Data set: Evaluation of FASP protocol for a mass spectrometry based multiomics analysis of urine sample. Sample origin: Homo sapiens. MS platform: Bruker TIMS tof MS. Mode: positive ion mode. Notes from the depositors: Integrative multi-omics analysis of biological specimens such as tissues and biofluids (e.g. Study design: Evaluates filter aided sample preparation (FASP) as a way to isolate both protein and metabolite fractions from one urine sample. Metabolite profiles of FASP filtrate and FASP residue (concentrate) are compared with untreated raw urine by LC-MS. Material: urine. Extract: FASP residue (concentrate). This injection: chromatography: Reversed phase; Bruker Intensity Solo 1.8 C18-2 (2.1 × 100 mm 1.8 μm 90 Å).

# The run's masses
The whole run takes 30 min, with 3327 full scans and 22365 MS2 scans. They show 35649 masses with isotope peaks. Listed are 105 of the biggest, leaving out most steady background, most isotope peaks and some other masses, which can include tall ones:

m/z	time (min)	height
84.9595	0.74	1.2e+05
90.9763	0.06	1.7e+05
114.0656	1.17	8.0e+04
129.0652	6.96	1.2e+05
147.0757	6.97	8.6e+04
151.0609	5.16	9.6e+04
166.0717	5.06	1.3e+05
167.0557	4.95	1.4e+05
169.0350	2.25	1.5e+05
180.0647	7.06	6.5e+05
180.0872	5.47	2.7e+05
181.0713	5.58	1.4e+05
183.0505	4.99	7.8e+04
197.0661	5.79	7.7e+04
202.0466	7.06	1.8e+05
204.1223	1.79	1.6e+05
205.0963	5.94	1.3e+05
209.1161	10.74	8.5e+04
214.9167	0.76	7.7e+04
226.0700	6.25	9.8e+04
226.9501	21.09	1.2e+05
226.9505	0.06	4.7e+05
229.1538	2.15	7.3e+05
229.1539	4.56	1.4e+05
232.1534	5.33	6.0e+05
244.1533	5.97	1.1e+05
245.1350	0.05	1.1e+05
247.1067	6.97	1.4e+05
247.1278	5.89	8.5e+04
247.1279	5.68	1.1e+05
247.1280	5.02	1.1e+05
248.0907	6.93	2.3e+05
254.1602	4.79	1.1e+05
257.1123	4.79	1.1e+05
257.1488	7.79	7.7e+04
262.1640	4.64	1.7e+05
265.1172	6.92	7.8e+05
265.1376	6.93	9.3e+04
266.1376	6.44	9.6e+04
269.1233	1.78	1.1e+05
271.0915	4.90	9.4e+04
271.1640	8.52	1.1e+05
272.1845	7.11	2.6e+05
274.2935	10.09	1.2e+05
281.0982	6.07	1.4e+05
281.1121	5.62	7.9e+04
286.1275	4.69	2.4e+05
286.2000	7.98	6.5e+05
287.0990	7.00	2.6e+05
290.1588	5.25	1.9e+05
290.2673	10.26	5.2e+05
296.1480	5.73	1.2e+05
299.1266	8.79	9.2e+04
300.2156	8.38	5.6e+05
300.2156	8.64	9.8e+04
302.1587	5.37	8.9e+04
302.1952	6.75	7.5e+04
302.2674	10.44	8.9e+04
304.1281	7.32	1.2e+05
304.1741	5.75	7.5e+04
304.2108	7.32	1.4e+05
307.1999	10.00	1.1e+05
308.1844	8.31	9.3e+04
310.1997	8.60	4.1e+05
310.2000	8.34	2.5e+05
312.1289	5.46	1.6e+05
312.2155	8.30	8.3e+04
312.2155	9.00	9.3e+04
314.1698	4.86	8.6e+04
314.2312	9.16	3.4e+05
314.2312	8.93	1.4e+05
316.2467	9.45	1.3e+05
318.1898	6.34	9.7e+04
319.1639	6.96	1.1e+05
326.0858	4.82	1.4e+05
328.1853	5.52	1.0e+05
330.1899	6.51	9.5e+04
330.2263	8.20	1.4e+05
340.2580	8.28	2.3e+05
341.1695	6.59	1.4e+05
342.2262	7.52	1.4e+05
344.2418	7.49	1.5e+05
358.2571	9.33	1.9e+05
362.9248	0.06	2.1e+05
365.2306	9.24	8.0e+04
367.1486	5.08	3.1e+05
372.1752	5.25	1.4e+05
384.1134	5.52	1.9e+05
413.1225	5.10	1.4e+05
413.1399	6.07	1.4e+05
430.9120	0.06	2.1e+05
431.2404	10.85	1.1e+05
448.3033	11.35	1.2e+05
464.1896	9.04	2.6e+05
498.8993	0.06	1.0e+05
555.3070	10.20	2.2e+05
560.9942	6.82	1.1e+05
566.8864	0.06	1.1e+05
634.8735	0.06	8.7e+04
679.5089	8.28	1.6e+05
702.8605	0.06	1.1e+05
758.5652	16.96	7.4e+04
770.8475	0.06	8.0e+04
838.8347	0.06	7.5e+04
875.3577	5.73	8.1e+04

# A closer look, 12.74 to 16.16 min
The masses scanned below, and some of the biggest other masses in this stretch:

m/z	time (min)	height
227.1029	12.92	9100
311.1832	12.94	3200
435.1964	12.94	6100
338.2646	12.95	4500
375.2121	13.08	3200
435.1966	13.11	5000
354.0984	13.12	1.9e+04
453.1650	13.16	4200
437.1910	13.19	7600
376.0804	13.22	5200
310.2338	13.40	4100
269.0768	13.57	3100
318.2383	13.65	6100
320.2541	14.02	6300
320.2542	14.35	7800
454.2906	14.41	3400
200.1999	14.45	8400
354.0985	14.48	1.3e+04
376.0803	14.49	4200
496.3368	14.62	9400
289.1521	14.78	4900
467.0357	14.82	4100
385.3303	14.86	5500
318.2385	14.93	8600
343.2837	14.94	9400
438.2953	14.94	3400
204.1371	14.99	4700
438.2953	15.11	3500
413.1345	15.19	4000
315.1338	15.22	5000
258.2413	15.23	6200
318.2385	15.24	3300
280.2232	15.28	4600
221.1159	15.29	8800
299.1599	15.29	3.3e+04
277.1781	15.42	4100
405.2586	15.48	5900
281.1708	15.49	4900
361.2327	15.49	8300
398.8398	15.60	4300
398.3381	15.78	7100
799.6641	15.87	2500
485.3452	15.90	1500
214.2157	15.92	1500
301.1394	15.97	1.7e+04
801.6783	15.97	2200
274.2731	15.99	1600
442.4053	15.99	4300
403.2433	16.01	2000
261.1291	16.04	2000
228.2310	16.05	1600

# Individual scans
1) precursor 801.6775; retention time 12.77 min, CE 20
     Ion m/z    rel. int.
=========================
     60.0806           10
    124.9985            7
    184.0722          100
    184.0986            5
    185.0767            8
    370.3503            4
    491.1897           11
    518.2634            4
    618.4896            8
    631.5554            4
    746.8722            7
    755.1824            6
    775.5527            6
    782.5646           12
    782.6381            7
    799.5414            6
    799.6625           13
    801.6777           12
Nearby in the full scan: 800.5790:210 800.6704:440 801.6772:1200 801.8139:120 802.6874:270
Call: [M+H]+ of SM 41:1;O2, C46H93N2O6P (rule-based lipid annotation). Sum composition; the individual chains are not resolved.
Annotated peaks:
- 60.0806: C3H10N+
- 184.0722: C5H15NO4P+
- 801.6777: precursor

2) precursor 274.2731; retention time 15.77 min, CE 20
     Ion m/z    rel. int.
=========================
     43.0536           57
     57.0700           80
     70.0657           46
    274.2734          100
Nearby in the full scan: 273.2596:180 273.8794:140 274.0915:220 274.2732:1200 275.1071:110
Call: Ion formula C16H36NO2+; adduct and structure open.
Annotated peaks:
- 43.0536: C3H7+
- 57.0700: C4H9+
- 274.2734: precursor

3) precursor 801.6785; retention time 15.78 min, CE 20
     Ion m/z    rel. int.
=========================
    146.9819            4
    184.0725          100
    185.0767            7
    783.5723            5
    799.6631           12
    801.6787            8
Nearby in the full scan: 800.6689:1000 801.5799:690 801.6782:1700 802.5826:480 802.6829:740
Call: A weak lead: SM 41:1;O2, C46H93N2O6P, [M+H]+. The spectrum may be mixed.
Annotated peaks:
- 184.0725: C5H15NO4P+
- 801.6787: precursor

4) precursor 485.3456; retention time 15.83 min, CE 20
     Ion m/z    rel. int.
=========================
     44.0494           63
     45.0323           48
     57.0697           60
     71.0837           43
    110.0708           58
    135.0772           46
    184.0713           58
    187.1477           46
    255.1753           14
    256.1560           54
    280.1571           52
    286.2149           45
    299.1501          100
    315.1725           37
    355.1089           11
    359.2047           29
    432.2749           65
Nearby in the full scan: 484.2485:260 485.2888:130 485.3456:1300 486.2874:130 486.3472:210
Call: By mass alone: 110.0708 C5H8N3+, 57.0697 C4H9+, 44.0494 C2H6N+. Commonly read as 110.0708 (histidine immonium), though other structures fit. No confident formula. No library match.

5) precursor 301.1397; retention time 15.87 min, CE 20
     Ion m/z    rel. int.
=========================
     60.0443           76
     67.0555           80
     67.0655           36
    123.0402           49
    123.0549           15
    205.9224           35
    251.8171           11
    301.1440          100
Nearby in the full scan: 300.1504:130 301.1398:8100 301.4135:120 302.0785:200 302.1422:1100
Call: By mass alone: 123.0549 C6H7N2O+, 60.0443 C2H6NO+. No confident formula. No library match.

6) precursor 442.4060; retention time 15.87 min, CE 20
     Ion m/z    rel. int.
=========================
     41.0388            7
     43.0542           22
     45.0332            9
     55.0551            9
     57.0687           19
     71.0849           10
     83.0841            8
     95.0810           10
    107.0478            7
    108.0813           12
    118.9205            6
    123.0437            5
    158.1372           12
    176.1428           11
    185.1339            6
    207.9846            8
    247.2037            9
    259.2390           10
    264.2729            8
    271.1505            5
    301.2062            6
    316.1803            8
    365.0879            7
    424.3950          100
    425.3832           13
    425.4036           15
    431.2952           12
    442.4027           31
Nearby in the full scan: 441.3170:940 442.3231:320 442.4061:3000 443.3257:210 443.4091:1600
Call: Precursor loses H2O to 424.3950. By mass alone: 123.0437 C7H7O2+, 71.0849 C5H11+, 45.0332 C2H5O+, 43.0542 C3H7+, 41.0388 C3H5+. Ranked ion formulas (unconfirmed): C27H56NOS+ 0.37. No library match.

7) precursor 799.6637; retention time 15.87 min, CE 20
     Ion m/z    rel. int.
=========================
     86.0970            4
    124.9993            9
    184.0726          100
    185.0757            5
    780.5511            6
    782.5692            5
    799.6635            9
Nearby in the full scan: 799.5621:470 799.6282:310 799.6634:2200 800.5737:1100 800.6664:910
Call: Level 3: SM 41:2;O2 | C46H91N2O6P | [M+H]+.
Annotated peaks:
- 86.0970: C5H12N+
- 124.9993: C2H6O4P+
- 184.0726: C5H15NO4P+
- 799.6635: precursor

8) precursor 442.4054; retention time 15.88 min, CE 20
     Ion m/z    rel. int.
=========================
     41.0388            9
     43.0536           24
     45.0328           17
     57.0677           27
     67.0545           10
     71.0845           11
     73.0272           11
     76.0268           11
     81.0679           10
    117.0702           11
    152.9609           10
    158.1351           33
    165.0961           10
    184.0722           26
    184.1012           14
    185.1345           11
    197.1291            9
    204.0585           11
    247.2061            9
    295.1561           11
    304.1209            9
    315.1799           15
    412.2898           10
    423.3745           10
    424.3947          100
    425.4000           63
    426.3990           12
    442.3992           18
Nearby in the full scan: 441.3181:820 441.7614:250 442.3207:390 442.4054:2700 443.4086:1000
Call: Precursor loses H2O to 424.3947. By mass alone: 67.0545 C5H7+, 45.0328 C2H5O+, 43.0536 C3H7+, 41.0388 C3H5+. No confident formula. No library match.

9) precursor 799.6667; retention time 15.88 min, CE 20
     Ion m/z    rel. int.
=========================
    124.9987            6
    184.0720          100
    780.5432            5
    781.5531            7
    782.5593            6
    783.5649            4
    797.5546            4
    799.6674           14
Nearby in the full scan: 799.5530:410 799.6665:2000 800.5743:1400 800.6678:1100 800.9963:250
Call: Fragments are those of a sphingomyelin. Mass fits SM 41:2;O2, C46H91N2O6P, as [M+H]+.
Annotated peaks:
- 124.9987: C2H6O4P+
- 184.0720: C5H15NO4P+
- 799.6674: precursor

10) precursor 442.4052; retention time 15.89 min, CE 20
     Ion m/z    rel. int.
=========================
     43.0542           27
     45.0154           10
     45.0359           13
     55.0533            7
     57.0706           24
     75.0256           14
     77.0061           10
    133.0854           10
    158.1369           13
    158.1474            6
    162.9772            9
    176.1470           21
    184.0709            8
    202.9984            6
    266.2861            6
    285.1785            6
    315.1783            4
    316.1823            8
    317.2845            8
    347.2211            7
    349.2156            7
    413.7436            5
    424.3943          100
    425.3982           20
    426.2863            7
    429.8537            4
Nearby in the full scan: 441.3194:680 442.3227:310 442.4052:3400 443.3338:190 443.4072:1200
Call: Precursor loses H2O to 424.3943. By mass alone: 133.0854 C6H13O3+, 43.0542 C3H7+. No confident formula. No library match.

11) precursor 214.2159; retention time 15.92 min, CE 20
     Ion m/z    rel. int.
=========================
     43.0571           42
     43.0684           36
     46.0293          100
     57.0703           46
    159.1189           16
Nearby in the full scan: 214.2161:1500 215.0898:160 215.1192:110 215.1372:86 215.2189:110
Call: Ion formula C13H28NO+; adduct and structure open.
Annotated peaks:
- 46.0293: CH4NO+
- 57.0703: C4H9+

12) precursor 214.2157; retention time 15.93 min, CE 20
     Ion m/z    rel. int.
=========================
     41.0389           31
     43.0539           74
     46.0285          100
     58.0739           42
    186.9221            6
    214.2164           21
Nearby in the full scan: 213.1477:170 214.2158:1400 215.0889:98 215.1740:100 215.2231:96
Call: Ion formula C13H28NO+; adduct and structure open.
Annotated peaks:
- 41.0389: C3H5+
- 43.0539: C3H7+
- 46.0285: CH4NO+
- 214.2164: precursor

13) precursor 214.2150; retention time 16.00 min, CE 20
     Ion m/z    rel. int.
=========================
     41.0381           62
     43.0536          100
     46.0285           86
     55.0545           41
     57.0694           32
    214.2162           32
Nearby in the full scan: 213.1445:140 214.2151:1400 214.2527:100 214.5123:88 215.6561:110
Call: Best ion formula, uncertain: C13H28NO+.
Annotated peaks:
- 41.0381: C3H5+
- 43.0536: C3H7+
- 46.0285: CH4NO+
- 55.0545: C4H7+
- 57.0694: C4H9+
- 214.2162: precursor

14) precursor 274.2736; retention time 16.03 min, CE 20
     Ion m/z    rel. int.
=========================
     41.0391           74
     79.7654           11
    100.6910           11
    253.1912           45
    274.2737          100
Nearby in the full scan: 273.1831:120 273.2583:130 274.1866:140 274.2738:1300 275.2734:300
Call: Best ion formula, uncertain: C16H36NO2+. This scan alone may not settle the call.
Annotated peaks:
- 41.0391: C3H5+
- 274.2737: precursor

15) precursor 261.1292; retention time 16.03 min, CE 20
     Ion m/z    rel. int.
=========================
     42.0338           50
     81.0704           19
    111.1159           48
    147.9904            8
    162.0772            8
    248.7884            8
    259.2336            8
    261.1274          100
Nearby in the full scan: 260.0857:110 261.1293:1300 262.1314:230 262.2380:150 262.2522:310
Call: By mass alone: 111.1159 C8H15+, 42.0338 C2H4N+. No confident formula. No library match.

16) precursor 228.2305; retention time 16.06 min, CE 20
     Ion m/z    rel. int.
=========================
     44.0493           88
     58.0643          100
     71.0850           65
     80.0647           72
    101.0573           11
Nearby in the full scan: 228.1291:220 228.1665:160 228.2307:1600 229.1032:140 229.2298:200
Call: Best ion formula, uncertain: C14H30NO+. This scan alone may not settle the call.
Structure candidates, most likely first:
- CCCCCCCCCC(=O)C[N+](C)(C)C as [M]+ (in silico) (0.05)
- Tetradecanamide, CCCCCCCCCCCCCC(N)=O as [M+H]+ (0.04)
- N-dodecylacetamide, CCCCCCCCCCCCNC(C)=O as [M+H]+ (0.03)
- CC(=O)CCCCCCCCC[N+](C)(C)C as [M]+ (in silico) (0.03)
- not listed (0.85)
Annotated peaks:
- 44.0493: C2H6N+
- 58.0643: C3H8N+
- 71.0850: C5H11+

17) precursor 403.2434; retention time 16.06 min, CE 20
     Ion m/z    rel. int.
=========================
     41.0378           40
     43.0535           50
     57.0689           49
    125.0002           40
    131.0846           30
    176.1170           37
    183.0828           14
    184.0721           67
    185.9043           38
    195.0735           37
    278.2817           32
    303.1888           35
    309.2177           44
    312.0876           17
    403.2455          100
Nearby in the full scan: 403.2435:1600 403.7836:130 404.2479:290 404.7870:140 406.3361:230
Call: By mass alone: 131.0846 C10H11+, 43.0535 C3H7+, 41.0378 C3H5+. No confident formula. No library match.

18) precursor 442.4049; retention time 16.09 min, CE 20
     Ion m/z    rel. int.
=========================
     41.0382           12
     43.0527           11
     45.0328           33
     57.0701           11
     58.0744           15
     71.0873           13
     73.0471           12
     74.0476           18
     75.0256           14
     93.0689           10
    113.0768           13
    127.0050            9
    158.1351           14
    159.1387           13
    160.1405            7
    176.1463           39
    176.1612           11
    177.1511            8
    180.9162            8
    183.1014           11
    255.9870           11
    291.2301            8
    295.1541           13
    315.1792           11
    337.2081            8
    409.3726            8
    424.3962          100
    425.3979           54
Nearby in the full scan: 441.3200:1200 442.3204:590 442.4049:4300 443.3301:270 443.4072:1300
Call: By mass alone: 93.0689 C7H9+, 57.0701 C4H9+, 45.0328 C2H5O+, 41.0382 C3H5+. No confident formula. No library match.

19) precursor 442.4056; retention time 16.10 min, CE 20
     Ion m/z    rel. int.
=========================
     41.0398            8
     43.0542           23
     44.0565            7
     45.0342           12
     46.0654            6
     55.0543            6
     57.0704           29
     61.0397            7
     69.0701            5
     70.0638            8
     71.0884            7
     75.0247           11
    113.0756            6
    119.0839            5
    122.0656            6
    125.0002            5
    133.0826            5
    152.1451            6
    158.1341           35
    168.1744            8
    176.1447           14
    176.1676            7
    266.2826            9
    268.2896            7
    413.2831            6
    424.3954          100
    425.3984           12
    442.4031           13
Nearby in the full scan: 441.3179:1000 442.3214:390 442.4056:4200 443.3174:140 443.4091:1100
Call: Precursor loses H2O to 424.3954. By mass alone: 168.1744 C11H22N+, 69.0701 C5H9+, 55.0543 C4H7+, 46.0654 C2H8N+, 43.0542 C3H7+. No confident formula. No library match.

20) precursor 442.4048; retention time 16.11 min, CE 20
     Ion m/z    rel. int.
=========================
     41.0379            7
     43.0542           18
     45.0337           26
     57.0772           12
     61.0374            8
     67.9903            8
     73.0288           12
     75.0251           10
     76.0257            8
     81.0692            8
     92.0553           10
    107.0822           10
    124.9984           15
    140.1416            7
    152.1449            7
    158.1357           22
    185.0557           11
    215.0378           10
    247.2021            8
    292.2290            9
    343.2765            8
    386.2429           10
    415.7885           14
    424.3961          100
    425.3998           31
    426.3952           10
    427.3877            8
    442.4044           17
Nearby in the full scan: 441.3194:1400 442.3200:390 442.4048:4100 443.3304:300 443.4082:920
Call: By mass alone: 81.0692 C6H9+, 45.0337 C2H5O+, 43.0542 C3H7+, 41.0379 C3H5+. No confident formula. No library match.

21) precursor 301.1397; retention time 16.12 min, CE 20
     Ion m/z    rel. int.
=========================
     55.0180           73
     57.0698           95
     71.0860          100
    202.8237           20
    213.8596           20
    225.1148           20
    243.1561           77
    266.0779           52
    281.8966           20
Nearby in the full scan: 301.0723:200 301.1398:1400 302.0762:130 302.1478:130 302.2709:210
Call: [M+Na]+ of C16H22O4; best candidate, uncertain: MEHP, CCCCC(CC)COC(=O)c1ccccc1C(=O)O. Class: Benzene and substituted derivatives.
Structure candidates for C16H22O4 [M+Na]+, most likely first:
- MEHP, CCCCC(CC)COC(=O)c1ccccc1C(=O)O (0.64)
- Diisobutyl phthalate, CC(C)COC(=O)c1ccccc1C(=O)OCC(C)C (0.09)
- not listed (0.27)
Annotated peaks:
- 55.0180: C3H3O+
- 57.0698: C4H9+
- 71.0860: C5H11+

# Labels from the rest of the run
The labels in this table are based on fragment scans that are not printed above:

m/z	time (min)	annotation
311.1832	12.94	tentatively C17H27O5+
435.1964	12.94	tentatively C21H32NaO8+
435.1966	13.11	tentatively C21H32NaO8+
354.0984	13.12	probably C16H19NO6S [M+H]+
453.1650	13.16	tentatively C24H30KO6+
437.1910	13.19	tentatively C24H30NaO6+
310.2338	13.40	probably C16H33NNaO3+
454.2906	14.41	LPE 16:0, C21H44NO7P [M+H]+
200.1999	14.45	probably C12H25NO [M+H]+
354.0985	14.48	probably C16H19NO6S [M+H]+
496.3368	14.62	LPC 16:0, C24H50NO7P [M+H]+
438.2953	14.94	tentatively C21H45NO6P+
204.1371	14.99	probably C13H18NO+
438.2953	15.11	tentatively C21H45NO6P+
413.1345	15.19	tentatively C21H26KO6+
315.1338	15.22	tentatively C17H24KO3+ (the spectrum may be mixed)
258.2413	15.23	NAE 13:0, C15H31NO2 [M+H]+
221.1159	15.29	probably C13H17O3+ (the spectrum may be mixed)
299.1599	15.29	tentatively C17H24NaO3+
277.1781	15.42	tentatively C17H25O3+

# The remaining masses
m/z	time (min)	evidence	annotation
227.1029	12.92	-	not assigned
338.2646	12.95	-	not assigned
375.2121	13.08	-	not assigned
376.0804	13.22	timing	probably [M+Na]+ of the molecule that gives 354.0984 (C16H19NO6S)
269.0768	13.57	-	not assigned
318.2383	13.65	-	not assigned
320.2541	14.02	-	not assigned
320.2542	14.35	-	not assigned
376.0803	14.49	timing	probably [M+Na]+ of the molecule that gives 354.0985 (C16H19NO6S)
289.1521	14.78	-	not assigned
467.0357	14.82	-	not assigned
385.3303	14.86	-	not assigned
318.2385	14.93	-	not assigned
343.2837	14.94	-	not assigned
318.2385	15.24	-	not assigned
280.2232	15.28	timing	probably [M+Na]+ of the molecule that gives 258.2413 (NAE 13:0)
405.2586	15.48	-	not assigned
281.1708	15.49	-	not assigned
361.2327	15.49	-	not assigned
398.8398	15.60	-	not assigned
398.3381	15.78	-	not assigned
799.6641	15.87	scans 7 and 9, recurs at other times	SM 41:2;O2, C46H91N2O6P [M+H]+ (perhaps background, or a peak's tail)
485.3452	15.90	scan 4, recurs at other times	not assigned (perhaps background, or a peak's tail)
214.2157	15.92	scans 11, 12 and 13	C13H28NO+
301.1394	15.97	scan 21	tentatively MEHP, C16H22O4 [M+Na]+, usually a lab contaminant
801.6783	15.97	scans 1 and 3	SM 41:1;O2, C46H93N2O6P [M+H]+
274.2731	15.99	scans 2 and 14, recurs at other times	C16H36NO2+ (perhaps background, or a peak's tail)
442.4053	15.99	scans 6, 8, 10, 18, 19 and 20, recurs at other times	not assigned (perhaps background, or a peak's tail)
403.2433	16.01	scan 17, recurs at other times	not assigned (perhaps background, or a peak's tail)
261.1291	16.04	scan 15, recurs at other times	not assigned (perhaps background, or a peak's tail)
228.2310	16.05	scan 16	tentatively C14H30NO+

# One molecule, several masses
- At 13.12 min, 2 masses probably come from one molecule, C16H19NO6S: 354.0984 [M+H]+ and 376.0804 [M+Na]+.
- At 14.48 min, 2 masses probably come from one molecule, C16H19NO6S: 354.0985 [M+H]+ and 376.0803 [M+Na]+.
- At 15.23 min, 2 masses probably come from one molecule, NAE 13:0 (C15H31NO2): 258.2413 [M+H]+ and 280.2232 [M+Na]+.